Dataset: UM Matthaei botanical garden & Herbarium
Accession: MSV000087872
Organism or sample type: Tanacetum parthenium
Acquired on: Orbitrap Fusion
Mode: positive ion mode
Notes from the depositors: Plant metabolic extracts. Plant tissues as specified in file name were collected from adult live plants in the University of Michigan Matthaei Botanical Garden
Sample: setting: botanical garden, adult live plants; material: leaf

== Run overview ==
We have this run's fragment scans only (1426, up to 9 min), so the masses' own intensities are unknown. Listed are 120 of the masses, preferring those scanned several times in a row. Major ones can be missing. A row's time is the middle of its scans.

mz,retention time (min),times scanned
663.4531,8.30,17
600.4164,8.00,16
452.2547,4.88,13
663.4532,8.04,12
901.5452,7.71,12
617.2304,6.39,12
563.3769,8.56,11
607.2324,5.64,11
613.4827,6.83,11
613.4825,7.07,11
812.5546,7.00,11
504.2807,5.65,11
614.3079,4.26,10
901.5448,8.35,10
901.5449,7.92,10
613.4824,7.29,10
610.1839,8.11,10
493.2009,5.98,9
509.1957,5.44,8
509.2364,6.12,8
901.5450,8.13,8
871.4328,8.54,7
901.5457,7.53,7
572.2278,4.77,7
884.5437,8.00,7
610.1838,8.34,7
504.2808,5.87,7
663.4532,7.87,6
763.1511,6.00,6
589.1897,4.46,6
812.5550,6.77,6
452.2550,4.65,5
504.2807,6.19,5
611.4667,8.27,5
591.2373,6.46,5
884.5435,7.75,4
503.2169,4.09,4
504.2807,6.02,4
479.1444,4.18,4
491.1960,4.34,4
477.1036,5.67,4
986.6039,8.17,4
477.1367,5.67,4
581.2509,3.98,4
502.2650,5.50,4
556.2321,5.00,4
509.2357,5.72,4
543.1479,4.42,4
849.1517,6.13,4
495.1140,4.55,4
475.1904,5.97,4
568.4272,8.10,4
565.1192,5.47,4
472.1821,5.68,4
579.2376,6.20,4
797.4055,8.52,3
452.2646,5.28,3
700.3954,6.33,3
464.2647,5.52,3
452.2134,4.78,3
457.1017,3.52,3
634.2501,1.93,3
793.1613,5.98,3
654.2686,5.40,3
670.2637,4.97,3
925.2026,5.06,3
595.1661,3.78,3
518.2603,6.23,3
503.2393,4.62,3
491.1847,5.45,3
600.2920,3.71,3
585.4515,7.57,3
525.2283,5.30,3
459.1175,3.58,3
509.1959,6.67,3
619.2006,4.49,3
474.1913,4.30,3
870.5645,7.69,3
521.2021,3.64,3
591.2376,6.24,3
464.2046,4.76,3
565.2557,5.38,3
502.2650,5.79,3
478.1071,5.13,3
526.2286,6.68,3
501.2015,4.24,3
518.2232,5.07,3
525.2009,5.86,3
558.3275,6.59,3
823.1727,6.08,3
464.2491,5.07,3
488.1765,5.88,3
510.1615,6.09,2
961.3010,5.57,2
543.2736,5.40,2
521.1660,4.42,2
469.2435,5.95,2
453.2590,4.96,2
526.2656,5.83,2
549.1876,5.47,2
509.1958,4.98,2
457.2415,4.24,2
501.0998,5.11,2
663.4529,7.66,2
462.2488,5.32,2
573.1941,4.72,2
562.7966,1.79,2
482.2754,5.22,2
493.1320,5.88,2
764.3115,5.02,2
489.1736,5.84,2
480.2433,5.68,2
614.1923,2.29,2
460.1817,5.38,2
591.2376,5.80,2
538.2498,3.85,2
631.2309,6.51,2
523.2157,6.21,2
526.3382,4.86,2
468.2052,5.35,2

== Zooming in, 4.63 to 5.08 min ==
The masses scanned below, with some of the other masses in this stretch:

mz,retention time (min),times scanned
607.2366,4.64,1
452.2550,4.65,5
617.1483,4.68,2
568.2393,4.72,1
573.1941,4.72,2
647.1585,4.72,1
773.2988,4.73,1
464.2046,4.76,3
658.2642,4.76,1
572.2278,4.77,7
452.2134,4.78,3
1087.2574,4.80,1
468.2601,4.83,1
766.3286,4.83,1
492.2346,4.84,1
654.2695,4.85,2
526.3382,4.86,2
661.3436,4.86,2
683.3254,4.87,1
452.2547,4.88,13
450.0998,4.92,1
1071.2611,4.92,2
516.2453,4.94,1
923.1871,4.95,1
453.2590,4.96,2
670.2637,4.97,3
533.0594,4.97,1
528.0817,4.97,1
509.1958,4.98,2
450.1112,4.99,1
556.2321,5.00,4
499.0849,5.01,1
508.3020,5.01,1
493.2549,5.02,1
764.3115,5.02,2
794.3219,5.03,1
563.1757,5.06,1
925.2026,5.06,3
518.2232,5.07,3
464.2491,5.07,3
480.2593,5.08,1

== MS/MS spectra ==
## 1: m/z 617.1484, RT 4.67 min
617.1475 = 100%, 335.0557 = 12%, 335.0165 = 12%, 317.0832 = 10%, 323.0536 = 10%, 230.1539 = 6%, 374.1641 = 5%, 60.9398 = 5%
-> Composition C27H30NaO15+; not identified further.
Annotated peaks: 317.0832 C11H18NaO9+ | 323.0536 C16H12NaO6+ | 335.0557 C19H11O6+ | 617.1475 C27H30NaO15+ (precursor)
Possible structures for C27H30O15 [M+Na]+ (probability): Tectorigenin 7-O-xylosylglucoside, COc1c(OC2OC(COC3OCC(O)C(O)C3O)C(O)C(O)C2O)cc2occ(-c3ccc(O)cc3)c(=O)c2c1O, p=0.20 | COc1cc(OC2OCC(O)(COC3OC(CO)C(O)C(O)C3O)C2O)c2c(-c3ccc(O)c(O)c3)cc(=O)oc2c1, p=0.11 | COc1cc(O)c2c(=O)c(OC3OCC(OC4OC(CO)C(O)C(O)C4O)C(O)C3O)c(-c3ccc(O)cc3)oc2c1, p=0.08 | COc1cc(OC2OC(COC3OCC(O)C(O)C3O)C(O)C(O)C2O)c2c(-c3ccc(O)c(O)c3)cc(=O)oc2c1, p=0.08 | COc1cc2oc(-c3ccc(O)cc3)cc(=O)c2c(O)c1OC1OC(COC2OCC(O)C(O)C2O)C(O)C(O)C1O, p=0.07 | none of these, p=0.46

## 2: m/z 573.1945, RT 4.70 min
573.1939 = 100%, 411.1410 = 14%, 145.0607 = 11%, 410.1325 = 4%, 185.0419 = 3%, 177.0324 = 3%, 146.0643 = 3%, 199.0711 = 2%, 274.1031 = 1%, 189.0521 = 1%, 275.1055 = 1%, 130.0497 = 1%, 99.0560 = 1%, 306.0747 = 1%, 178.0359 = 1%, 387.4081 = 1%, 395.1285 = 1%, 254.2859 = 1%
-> Ion C27H34NaO12+, likely [M+Na]+ of C27H34O12; structure open. A better scan would help confirm this.
Annotated peaks: 185.0419 C6H10NaO5+ | 189.0521 C9H10NaO3+ | 410.1325 C21H23NaO7+• | 411.1410 C21H24NaO7+ | 573.1939 C27H34NaO12+ (precursor)

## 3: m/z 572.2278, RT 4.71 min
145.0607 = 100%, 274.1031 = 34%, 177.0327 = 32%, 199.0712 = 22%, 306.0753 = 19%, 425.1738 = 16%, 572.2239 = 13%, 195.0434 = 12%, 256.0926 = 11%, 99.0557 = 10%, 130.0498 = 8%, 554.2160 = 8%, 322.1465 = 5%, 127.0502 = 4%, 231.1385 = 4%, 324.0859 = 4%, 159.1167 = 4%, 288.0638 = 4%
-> Candidate ion formulas, none certain: C25H38N3O10S+ 0.24. By mass alone: 145.0607 C5H9N2O3+, 130.0498 C5H8NO3+, 99.0557 C4H7N2O+.

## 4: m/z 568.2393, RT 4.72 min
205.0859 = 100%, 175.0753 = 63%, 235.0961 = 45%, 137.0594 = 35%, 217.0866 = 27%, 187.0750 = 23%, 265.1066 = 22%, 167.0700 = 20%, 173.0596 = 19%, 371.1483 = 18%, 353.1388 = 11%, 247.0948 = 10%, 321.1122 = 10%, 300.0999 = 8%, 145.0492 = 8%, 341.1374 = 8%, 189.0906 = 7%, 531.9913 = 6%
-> Appears at about the same time as scan 2, and the two masses fit one molecule, C27H34O12, as [M+Na]+ there and [M+NH4]+ here. Tentatively Isoeucommin A, COc1cc(C2OCC3C(c4cc(OC)c(O)c(OC)c4)OCC23)ccc1OC1OC(CO)C(O)C(O)C1O or a related isomer (C27H34O12, [M+NH4]+).
Annotated peaks: 137.0594 C8H9O2+ | 145.0492 C6H9O4+ | 167.0700 C9H11O3+ | 173.0596 C11H9O2+ | 175.0753 C11H11O2+ | 187.0750 C12H11O2+ | 189.0906 C12H13O2+ | 205.0859 C12H13O3+ | 217.0866 C13H13O3+ | 235.0961 C13H15O4+ | 265.1066 C14H17O5+ | 341.1374 C20H21O5+ | 371.1483 C21H23O6+
Possible structures for C27H34O12 [M+NH4]+ (probability): Isoeucommin A, COc1cc(C2OCC3C(c4cc(OC)c(O)c(OC)c4)OCC23)ccc1OC1OC(CO)C(O)C(O)C1O, p=0.26 | Eucommin A, COc1cc(C2OCC3C(c4cc(OC)c(OC5OC(CO)C(O)C(O)C5O)c(OC)c4)OCC23)ccc1O, p=0.11 | none of these, p=0.63

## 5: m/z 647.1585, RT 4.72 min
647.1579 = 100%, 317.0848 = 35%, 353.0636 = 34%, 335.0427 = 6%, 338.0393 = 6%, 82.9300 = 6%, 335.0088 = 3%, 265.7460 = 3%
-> Composition C28H32NaO16+; not identified further.
Annotated peaks: 317.0848 C11H18NaO9+ | 338.0393 C16H11NaO7+• | 353.0636 C17H14NaO7+ | 647.1579 C28H32NaO16+ (precursor)
Possible structures for C28H32O16 [M+Na]+ (probability): COc1ccc(-c2oc3cc(OC4OC(COC5OCC(O)C(O)C5O)C(O)C(O)C4O)cc(O)c3c(=O)c2OC)cc1O, p=0.20 | COc1cc(O)c2c(=O)c(O)c(-c3ccc(OC4OC(CO)C(O)C(O)C4OC4OCC(O)(CO)C4O)c(OC)c3)oc2c1, p=0.12 | COc1cc(O)c2c(=O)c(OC3OC(CO)C(OC4OCC(O)C(O)C4O)C(O)C3O)c(-c3ccc(O)c(OC)c3)oc2c1, p=0.08 | COc1c(OC)c(O)c2c(=O)cc(-c3ccc(O)cc3)oc2c1OC1OC(CO)C(O)C(O)C1OC1OCC(O)(CO)C1O, p=0.04 | none of these, p=0.56

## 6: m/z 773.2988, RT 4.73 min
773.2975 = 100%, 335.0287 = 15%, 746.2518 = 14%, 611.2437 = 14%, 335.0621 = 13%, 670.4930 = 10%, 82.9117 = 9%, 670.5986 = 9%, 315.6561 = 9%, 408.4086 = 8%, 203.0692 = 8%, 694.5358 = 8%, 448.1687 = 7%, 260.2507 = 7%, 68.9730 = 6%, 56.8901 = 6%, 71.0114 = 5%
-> Best ion formula, uncertain: C34H49N2O18+. This ion alone may not settle the call.

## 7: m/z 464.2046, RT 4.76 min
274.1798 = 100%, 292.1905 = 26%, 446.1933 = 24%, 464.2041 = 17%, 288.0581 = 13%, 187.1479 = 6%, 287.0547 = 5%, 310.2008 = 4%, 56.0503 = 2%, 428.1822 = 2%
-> Candidate ion formulas, none certain: C25H31NNaO6+ 0.53; C22H30N3O8+ 0.09. The first would be C25H31NO6 as [M+Na]+. If C25H31NNaO6+: assigned ions: 446.1933 C25H29NNaO5+, 292.1905 C17H26NO3+, 287.0547 C15H11O6+, 274.1798 C17H24NO2+, 187.1479 C14H19+. Mass differences fit H2O to 446.1933.

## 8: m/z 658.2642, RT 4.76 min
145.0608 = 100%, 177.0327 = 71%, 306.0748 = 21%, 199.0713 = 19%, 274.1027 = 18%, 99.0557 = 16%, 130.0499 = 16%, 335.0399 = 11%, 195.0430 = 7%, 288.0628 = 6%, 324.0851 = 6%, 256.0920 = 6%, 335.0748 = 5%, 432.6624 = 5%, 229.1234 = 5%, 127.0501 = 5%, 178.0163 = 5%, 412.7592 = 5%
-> Best ion formula, uncertain: C29H44N3O12S+.
Annotated peaks: 99.0557 C4H7N2O+ | 127.0501 C5H7N2O2+ | 130.0499 C5H8NO3+ | 145.0608 C5H9N2O3+ | 199.0713 C8H11N2O4+ | 229.1234 C15H17O2+ | 274.1027 C10H16N3O6+ | 288.0628 C13H10N3O5+
Possible structures for C29H43N3O12S [M+H]+ (probability): CC(C)C(=O)OC1C2C(CC(C)C3C(S(=O)CC(NC(=O)CCC(N)C(=O)O)C(=O)NCC(=O)O)CC(=O)C13C)OC(=O)C2C (in silico), p=0.10 | none of these, p=0.90

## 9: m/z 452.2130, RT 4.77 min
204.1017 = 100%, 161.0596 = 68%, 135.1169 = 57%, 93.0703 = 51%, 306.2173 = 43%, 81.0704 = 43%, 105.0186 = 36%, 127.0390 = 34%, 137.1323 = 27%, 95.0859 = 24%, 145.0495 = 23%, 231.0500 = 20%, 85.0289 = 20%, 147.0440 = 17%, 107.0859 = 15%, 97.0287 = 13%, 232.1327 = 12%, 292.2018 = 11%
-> Best ion formula, uncertain: C19H34NO11+.
Annotated peaks: 81.0704 C6H9+ | 85.0289 C4H5O2+ | 93.0703 C7H9+ | 95.0859 C7H11+ | 97.0287 C5H5O2+ | 105.0186 C3H5O4+ | 107.0859 C8H11+ | 127.0390 C6H7O3+ | 135.1169 C10H15+ | 137.1323 C10H17+ | 145.0495 C6H9O4+ | 147.0440 C9H7O2+ | 161.0596 C10H9O2+ | 204.1017 C12H14NO2+ | 231.0500 C9H11O7+ | 232.1327 C14H18NO2+

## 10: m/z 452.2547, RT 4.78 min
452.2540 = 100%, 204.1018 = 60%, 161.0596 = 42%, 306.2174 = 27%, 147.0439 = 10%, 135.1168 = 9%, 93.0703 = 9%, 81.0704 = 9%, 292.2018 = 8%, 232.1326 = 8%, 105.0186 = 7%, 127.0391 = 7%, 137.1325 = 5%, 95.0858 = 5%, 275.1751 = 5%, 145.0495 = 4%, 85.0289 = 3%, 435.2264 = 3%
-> Ion C26H34N3O4+, likely [M+H]+ of C26H33N3O4; structure open.
Annotated peaks: 81.0704 C6H9+ | 85.0289 C4H5O2+ | 93.0703 C7H9+ | 95.0858 C7H11+ | 105.0186 C3H5O4+ | 127.0391 C6H7O3+ | 135.1168 C10H15+ | 137.1325 C10H17+ | 145.0495 C6H9O4+ | 147.0439 C9H7O2+ | 161.0596 C10H9O2+ | 204.1018 C12H14NO2+ | 232.1326 C14H18NO2+ | 275.1751 C16H23N2O2+ | 292.2018 C16H26N3O2+ | 306.2174 C17H28N3O2+ | 435.2264 C26H31N2O4+ | 452.2540 C26H34N3O4+ (precursor)

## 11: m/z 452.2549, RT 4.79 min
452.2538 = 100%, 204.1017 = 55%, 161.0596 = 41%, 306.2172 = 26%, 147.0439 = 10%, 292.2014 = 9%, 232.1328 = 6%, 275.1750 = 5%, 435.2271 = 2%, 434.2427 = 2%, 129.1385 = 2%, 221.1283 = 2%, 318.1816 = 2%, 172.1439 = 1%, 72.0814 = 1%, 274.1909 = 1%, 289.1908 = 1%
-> Level 3: related to the [M+H]+ ion of Coumaroyl,Caffeoyl-spermidine, O=C(C=Cc1ccc(O)c(O)c1)NCCCCNCCCNC(=O)C=Cc1ccc(O)cc1, with +CH2 -O (-1.9793 Da). Formula C26H33N3O4, [M+H]+. Treat the relationship as a lead only.
Annotated peaks: 147.0439 C9H7O2+ | 161.0596 C10H9O2+ | 204.1017 C12H14NO2+ | 232.1328 C14H18NO2+ | 275.1750 C16H23N2O2+ | 292.2014 C16H26N3O2+ | 306.2172 C17H28N3O2+ | 452.2538 C26H34N3O4+ (precursor)

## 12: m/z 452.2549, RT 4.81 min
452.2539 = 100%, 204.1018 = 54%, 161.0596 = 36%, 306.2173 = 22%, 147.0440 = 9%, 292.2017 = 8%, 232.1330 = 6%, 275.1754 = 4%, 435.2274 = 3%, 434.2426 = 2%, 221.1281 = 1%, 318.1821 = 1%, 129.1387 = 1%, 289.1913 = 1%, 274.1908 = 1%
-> Level 3: related to the [M+H]+ ion of Coumaroyl,Caffeoyl-spermidine, O=C(C=Cc1ccc(O)c(O)c1)NCCCCNCCCNC(=O)C=Cc1ccc(O)cc1, with +CH2 -O (-1.9793 Da). Likely C26H33N3O4, observed as [M+H]+. The link is tentative.
Annotated peaks: 147.0440 C9H7O2+ | 161.0596 C10H9O2+ | 204.1018 C12H14NO2+ | 232.1330 C14H18NO2+ | 275.1754 C16H23N2O2+ | 292.2017 C16H26N3O2+ | 306.2173 C17H28N3O2+ | 452.2539 C26H34N3O4+ (precursor)

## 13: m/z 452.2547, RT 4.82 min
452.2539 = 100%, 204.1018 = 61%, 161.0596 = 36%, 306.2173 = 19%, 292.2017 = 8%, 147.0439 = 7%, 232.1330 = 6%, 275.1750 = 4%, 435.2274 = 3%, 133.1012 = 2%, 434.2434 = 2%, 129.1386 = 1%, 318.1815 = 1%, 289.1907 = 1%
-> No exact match. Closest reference: Coumaroyl,Caffeoyl-spermidine, O=C(C=Cc1ccc(O)c(O)c1)NCCCCNCCCNC(=O)C=Cc1ccc(O)cc1 ([M+H]+ 454.2336), shifted by -1.9793 (+CH2 -O). So [M+H]+ of C26H33N3O4. The formula is firmer than the structure.
Annotated peaks: 147.0439 C9H7O2+ | 161.0596 C10H9O2+ | 204.1018 C12H14NO2+ | 232.1330 C14H18NO2+ | 275.1750 C16H23N2O2+ | 292.2017 C16H26N3O2+ | 306.2173 C17H28N3O2+ | 452.2539 C26H34N3O4+ (precursor)

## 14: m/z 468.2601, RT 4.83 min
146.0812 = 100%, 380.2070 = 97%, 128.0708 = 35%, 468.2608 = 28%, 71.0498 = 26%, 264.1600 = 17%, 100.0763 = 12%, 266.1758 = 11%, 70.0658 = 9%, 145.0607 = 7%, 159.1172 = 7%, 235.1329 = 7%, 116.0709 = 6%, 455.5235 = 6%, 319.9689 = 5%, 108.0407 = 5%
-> Candidate ion formulas, none certain: C24H38NO8+ 0.72; C25H34N5O4+ 0.27. If C24H38NO8+: fragment formulas: 380.2070 C20H30NO6+, 266.1758 C15H24NO3+, 264.1600 C15H22NO3+, 235.1329 C14H19O3+, 159.1172 C12H15+, 71.0498 C4H7O+.

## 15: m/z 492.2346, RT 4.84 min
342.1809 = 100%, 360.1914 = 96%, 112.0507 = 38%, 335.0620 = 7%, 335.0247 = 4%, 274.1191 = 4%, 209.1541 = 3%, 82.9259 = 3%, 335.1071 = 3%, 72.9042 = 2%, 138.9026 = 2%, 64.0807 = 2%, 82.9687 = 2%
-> Best ion formula, uncertain: C24H34N3O8+.
Annotated peaks: 112.0507 C4H6N3O+ | 342.1809 C19H24N3O3+ | 360.1914 C19H26N3O4+
Possible structures for C24H33N3O8 [M+H]+ (probability): CC1=CCCC2(C)OC2C2OC(=O)C(CNc3ccn(C4OC(CO)C(O)C4O)c(=O)n3)C2CC1, p=0.12 | none of these, p=0.88

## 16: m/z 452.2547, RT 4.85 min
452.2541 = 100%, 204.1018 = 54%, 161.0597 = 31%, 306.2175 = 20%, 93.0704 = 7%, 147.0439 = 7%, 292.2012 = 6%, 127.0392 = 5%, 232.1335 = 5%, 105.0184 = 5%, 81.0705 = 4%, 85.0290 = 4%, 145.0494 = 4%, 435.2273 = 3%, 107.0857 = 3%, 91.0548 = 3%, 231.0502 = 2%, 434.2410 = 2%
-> Ion C26H34N3O4+, likely [M+H]+ of C26H33N3O4; structure open.
Annotated peaks: 81.0705 C6H9+ | 85.0290 C4H5O2+ | 91.0548 C7H7+ | 93.0704 C7H9+ | 105.0184 C3H5O4+ | 107.0857 C8H11+ | 127.0392 C6H7O3+ | 145.0494 C6H9O4+ | 147.0439 C9H7O2+ | 161.0597 C10H9O2+ | 204.1018 C12H14NO2+ | 232.1335 C14H18NO2+ | 292.2012 C16H26N3O2+ | 306.2175 C17H28N3O2+ | 435.2273 C26H31N2O4+ | 452.2541 C26H34N3O4+ (precursor)

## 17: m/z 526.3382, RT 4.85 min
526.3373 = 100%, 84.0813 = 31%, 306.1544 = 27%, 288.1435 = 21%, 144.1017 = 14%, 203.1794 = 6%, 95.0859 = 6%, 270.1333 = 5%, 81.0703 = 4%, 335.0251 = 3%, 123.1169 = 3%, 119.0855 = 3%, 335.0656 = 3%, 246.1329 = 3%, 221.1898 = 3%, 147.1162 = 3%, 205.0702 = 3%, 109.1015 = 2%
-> Best ion formula, uncertain: C28H48NO8+.
Annotated peaks: 81.0703 C6H9+ | 84.0813 C5H10N+ | 95.0859 C7H11+ | 109.1015 C8H13+ | 119.0855 C9H11+ | 123.1169 C9H15+ | 144.1017 C7H14NO2+ | 147.1162 C11H15+ | 203.1794 C15H23+ | 205.0702 C8H13O6+ | 221.1898 C15H25O+ | 246.1329 C11H20NO5+ | 270.1333 C13H20NO5+ | 288.1435 C13H22NO6+ | 306.1544 C13H24NO7+ | 526.3373 C28H48NO8+ (precursor)

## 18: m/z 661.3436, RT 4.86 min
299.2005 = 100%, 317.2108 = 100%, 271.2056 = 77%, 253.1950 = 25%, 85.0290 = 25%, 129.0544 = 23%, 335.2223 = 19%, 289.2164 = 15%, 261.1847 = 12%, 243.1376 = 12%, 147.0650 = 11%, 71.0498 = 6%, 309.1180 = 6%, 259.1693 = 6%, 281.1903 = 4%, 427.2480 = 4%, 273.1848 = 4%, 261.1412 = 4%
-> Ion C32H53O14+, likely [M+H]+ of C32H52O14; structure open.
Annotated peaks: 71.0498 C4H7O+ | 85.0290 C4H5O2+ | 129.0544 C6H9O3+ | 147.0650 C6H11O4+ | 243.1376 C16H19O2+ | 253.1950 C19H25+ | 259.1693 C17H23O2+ | 261.1847 C17H25O2+ | 271.2056 C19H27O+ | 273.1848 C18H25O2+ | 281.1903 C20H25O+ | 289.2164 C19H29O2+ | 299.2005 C20H27O2+ | 309.1180 C12H21O9+ | 317.2108 C20H29O3+ | 335.2223 C20H31O4+

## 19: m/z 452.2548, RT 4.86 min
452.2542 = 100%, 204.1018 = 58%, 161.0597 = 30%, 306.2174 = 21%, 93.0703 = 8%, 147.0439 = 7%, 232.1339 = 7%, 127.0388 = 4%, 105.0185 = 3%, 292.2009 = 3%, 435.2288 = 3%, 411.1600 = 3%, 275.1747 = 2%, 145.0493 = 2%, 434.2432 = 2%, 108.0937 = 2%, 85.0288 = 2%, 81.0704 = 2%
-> Ion C26H34N3O4+, likely [M+H]+ of C26H33N3O4; structure open.
Annotated peaks: 93.0703 C7H9+ | 105.0185 C3H5O4+ | 127.0388 C6H7O3+ | 145.0493 C6H9O4+ | 147.0439 C9H7O2+ | 161.0597 C10H9O2+ | 204.1018 C12H14NO2+ | 232.1339 C14H18NO2+ | 275.1747 C16H23N2O2+ | 292.2009 C16H26N3O2+ | 306.2174 C17H28N3O2+ | 435.2288 C26H31N2O4+ | 452.2542 C26H34N3O4+ (precursor)

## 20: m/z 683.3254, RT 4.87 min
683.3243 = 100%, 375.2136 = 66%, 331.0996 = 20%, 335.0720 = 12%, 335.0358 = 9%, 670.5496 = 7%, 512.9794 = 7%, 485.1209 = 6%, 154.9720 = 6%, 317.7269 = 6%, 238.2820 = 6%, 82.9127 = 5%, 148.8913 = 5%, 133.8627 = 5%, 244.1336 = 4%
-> Elutes with scan 18, and together they fit one molecule, C32H52O14, as [M+H]+ there and [M+Na]+ here. That would make the ion C32H52NaO14+.
Annotated peaks: 331.0996 C12H20NaO9+ | 375.2136 C20H32NaO5+ | 683.3243 C32H52NaO14+ (precursor)

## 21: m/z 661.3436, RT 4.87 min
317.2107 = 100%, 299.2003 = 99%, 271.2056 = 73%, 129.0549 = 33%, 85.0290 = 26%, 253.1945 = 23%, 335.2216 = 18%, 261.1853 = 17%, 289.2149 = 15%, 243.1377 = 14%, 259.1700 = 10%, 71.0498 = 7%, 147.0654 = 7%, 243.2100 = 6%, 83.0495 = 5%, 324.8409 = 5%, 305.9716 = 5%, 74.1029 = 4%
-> Composition C32H53O14+; not identified further. Likely class: Prenol lipids.
Annotated peaks: 71.0498 C4H7O+ | 83.0495 C5H7O+ | 85.0290 C4H5O2+ | 129.0549 C6H9O3+ | 147.0654 C6H11O4+ | 243.1377 C16H19O2+ | 243.2100 C18H27+ | 253.1945 C19H25+ | 259.1700 C17H23O2+ | 261.1853 C17H25O2+ | 271.2056 C19H27O+ | 299.2003 C20H27O2+ | 317.2107 C20H29O3+ | 335.2216 C20H31O4+

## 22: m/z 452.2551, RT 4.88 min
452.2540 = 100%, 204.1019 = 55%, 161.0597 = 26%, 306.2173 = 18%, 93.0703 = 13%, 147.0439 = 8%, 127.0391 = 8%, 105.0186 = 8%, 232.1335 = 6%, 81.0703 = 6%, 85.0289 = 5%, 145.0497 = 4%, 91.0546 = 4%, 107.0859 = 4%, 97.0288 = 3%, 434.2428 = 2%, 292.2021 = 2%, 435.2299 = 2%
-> Ion C26H34N3O4+, likely [M+H]+ of C26H33N3O4; structure open.
Annotated peaks: 81.0703 C6H9+ | 85.0289 C4H5O2+ | 91.0546 C7H7+ | 93.0703 C7H9+ | 97.0288 C5H5O2+ | 105.0186 C3H5O4+ | 107.0859 C8H11+ | 127.0391 C6H7O3+ | 145.0497 C6H9O4+ | 147.0439 C9H7O2+ | 161.0597 C10H9O2+ | 204.1019 C12H14NO2+ | 232.1335 C14H18NO2+ | 292.2021 C16H26N3O2+ | 306.2173 C17H28N3O2+ | 434.2428 C26H32N3O3+ | 435.2299 C26H31N2O4+ | 452.2540 C26H34N3O4+ (precursor)

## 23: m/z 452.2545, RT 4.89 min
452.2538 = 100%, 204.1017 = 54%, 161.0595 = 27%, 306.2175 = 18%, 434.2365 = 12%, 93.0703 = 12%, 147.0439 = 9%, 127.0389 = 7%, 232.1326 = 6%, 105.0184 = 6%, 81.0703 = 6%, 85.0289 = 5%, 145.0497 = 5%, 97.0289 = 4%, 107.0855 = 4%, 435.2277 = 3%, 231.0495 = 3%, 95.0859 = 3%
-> Ion C26H34N3O4+, likely [M+H]+ of C26H33N3O4; structure open.
Annotated peaks: 81.0703 C6H9+ | 85.0289 C4H5O2+ | 93.0703 C7H9+ | 95.0859 C7H11+ | 97.0289 C5H5O2+ | 105.0184 C3H5O4+ | 107.0855 C8H11+ | 127.0389 C6H7O3+ | 145.0497 C6H9O4+ | 147.0439 C9H7O2+ | 161.0595 C10H9O2+ | 204.1017 C12H14NO2+ | 232.1326 C14H18NO2+ | 306.2175 C17H28N3O2+ | 435.2277 C26H31N2O4+ | 452.2538 C26H34N3O4+ (precursor)

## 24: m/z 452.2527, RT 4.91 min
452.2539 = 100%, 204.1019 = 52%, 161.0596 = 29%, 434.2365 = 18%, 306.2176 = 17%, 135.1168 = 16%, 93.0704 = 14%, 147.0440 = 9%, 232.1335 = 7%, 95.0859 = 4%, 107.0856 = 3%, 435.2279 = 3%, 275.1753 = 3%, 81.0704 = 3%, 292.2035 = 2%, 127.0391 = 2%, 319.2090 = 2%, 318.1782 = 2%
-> Ion C26H34N3O4+, likely [M+H]+ of C26H33N3O4; structure open.
Annotated peaks: 81.0704 C6H9+ | 93.0704 C7H9+ | 95.0859 C7H11+ | 107.0856 C8H11+ | 135.1168 C10H15+ | 147.0440 C9H7O2+ | 161.0596 C10H9O2+ | 204.1019 C12H14NO2+ | 232.1335 C14H18NO2+ | 275.1753 C16H23N2O2+ | 306.2176 C17H28N3O2+ | 435.2279 C26H31N2O4+ | 452.2539 C26H34N3O4+ (precursor)

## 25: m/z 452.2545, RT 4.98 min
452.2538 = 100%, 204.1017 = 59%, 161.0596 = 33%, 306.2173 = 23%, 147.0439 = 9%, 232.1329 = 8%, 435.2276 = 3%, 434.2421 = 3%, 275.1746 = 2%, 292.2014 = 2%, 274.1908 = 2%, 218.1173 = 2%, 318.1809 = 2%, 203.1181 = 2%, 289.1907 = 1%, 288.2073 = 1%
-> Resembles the [M+H]+ spectrum of Coumaroyl,Caffeoyl-spermidine (O=C(C=Cc1ccc(O)c(O)c1)NCCCCNCCCNC(=O)C=Cc1ccc(O)cc1, m/z 454.2336); the precursor differs by +CH2 -O. So [M+H]+ of C26H33N3O4. The link is tentative.
Annotated peaks: 147.0439 C9H7O2+ | 161.0596 C10H9O2+ | 204.1017 C12H14NO2+ | 218.1173 C13H16NO2+ | 232.1329 C14H18NO2+ | 275.1746 C16H23N2O2+ | 292.2014 C16H26N3O2+ | 306.2173 C17H28N3O2+ | 452.2538 C26H34N3O4+ (precursor)

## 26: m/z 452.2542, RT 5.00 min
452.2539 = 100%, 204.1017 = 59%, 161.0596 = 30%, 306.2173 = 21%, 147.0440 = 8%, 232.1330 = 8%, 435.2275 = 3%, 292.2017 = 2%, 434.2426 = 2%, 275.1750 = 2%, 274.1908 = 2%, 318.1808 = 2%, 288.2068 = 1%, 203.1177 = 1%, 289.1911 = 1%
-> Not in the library, but it fragments like Coumaroyl,Caffeoyl-spermidine (O=C(C=Cc1ccc(O)c(O)c1)NCCCCNCCCNC(=O)C=Cc1ccc(O)cc1) offset by -1.9793 = +CH2 -O. So [M+H]+ of C26H33N3O4. Treat the relationship as a lead only.
Annotated peaks: 147.0440 C9H7O2+ | 161.0596 C10H9O2+ | 204.1017 C12H14NO2+ | 232.1330 C14H18NO2+ | 275.1750 C16H23N2O2+ | 292.2017 C16H26N3O2+ | 306.2173 C17H28N3O2+ | 452.2539 C26H34N3O4+ (precursor)

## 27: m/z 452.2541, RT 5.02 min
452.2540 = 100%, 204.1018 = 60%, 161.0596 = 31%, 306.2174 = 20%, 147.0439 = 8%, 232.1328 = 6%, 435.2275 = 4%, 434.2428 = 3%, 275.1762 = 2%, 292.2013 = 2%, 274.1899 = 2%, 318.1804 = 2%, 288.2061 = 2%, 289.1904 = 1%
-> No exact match. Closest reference: Coumaroyl,Caffeoyl-spermidine, O=C(C=Cc1ccc(O)c(O)c1)NCCCCNCCCNC(=O)C=Cc1ccc(O)cc1 ([M+H]+ 454.2336), shifted by -1.9793 (+CH2 -O). That gives C26H33N3O4 ([M+H]+). The link is tentative.
Annotated peaks: 147.0439 C9H7O2+ | 161.0596 C10H9O2+ | 204.1018 C12H14NO2+ | 232.1328 C14H18NO2+ | 275.1762 C16H23N2O2+ | 292.2013 C16H26N3O2+ | 306.2174 C17H28N3O2+ | 452.2540 C26H34N3O4+ (precursor)

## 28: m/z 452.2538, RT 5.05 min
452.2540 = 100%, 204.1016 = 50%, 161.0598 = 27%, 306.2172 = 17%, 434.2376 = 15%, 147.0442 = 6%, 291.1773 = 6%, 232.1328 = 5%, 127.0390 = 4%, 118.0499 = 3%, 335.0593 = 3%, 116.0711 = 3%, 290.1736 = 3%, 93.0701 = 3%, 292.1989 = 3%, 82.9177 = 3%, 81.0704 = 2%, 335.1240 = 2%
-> Ion C26H34N3O4+, likely [M+H]+ of C26H33N3O4; structure open.
Annotated peaks: 81.0704 C6H9+ | 93.0701 C7H9+ | 116.0711 C5H10NO2+ | 118.0499 C4H8NO3+ | 127.0390 C6H7O3+ | 147.0442 C9H7O2+ | 161.0598 C10H9O2+ | 204.1016 C12H14NO2+ | 232.1328 C14H18NO2+ | 306.2172 C17H28N3O2+ | 452.2540 C26H34N3O4+ (precursor)

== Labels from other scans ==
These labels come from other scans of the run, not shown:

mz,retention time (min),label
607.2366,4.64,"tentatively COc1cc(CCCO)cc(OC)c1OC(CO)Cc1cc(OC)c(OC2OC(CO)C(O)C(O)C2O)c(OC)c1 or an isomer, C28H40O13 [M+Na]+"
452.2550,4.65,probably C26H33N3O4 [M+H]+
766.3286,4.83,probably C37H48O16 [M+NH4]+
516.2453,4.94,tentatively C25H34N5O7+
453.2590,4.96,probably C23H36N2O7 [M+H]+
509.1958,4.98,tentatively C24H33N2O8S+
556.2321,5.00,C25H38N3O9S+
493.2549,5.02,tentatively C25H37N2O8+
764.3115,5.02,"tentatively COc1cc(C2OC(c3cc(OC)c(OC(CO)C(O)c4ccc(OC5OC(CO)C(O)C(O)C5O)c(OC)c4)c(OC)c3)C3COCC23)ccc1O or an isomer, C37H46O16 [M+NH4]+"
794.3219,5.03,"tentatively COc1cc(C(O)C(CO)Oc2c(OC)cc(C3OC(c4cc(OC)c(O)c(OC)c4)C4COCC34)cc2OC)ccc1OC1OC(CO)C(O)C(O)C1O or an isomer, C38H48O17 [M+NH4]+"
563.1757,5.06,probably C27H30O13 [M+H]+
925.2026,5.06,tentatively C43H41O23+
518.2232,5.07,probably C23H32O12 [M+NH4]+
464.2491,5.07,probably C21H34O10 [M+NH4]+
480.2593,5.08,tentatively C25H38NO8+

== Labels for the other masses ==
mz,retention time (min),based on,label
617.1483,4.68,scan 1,C27H30NaO15+
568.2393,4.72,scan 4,"tentatively Isoeucommin A or an isomer, C27H34O12 [M+NH4]+"
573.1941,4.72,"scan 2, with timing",probably [M+Na]+ of the molecule that gives 568.2393 (tentatively Isoeucommin A or an isomer)
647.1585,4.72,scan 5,C28H32NaO16+
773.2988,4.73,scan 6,tentatively C34H49N2O18+
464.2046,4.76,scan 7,not assigned
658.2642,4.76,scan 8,tentatively C29H44N3O12S+
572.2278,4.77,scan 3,not assigned
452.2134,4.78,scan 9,tentatively C19H34NO11+
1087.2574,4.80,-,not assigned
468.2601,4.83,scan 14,not assigned
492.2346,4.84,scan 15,tentatively C24H34N3O8+
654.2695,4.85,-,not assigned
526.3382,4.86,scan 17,tentatively C28H48NO8+
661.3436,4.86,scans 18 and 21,probably C32H52O14 [M+H]+
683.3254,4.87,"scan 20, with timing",probably [M+Na]+ of the molecule that gives 661.3436 (C32H52O14)
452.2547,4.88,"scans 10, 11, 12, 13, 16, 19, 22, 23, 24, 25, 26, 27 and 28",probably C26H33N3O4 [M+H]+
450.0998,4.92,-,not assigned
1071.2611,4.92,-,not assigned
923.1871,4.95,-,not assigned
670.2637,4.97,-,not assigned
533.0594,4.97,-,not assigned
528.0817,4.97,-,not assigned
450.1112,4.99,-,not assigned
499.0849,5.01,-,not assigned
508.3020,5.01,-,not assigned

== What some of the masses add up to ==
- At 4.72 min, 2 masses probably come from one molecule, tentatively Isoeucommin A or an isomer (C27H34O12): 568.2393 [M+NH4]+ and 573.1941 [M+Na]+.
- At 4.86 min, 2 masses probably come from one molecule, C32H52O14: 661.3436 [M+H]+ and 683.3254 [M+Na]+.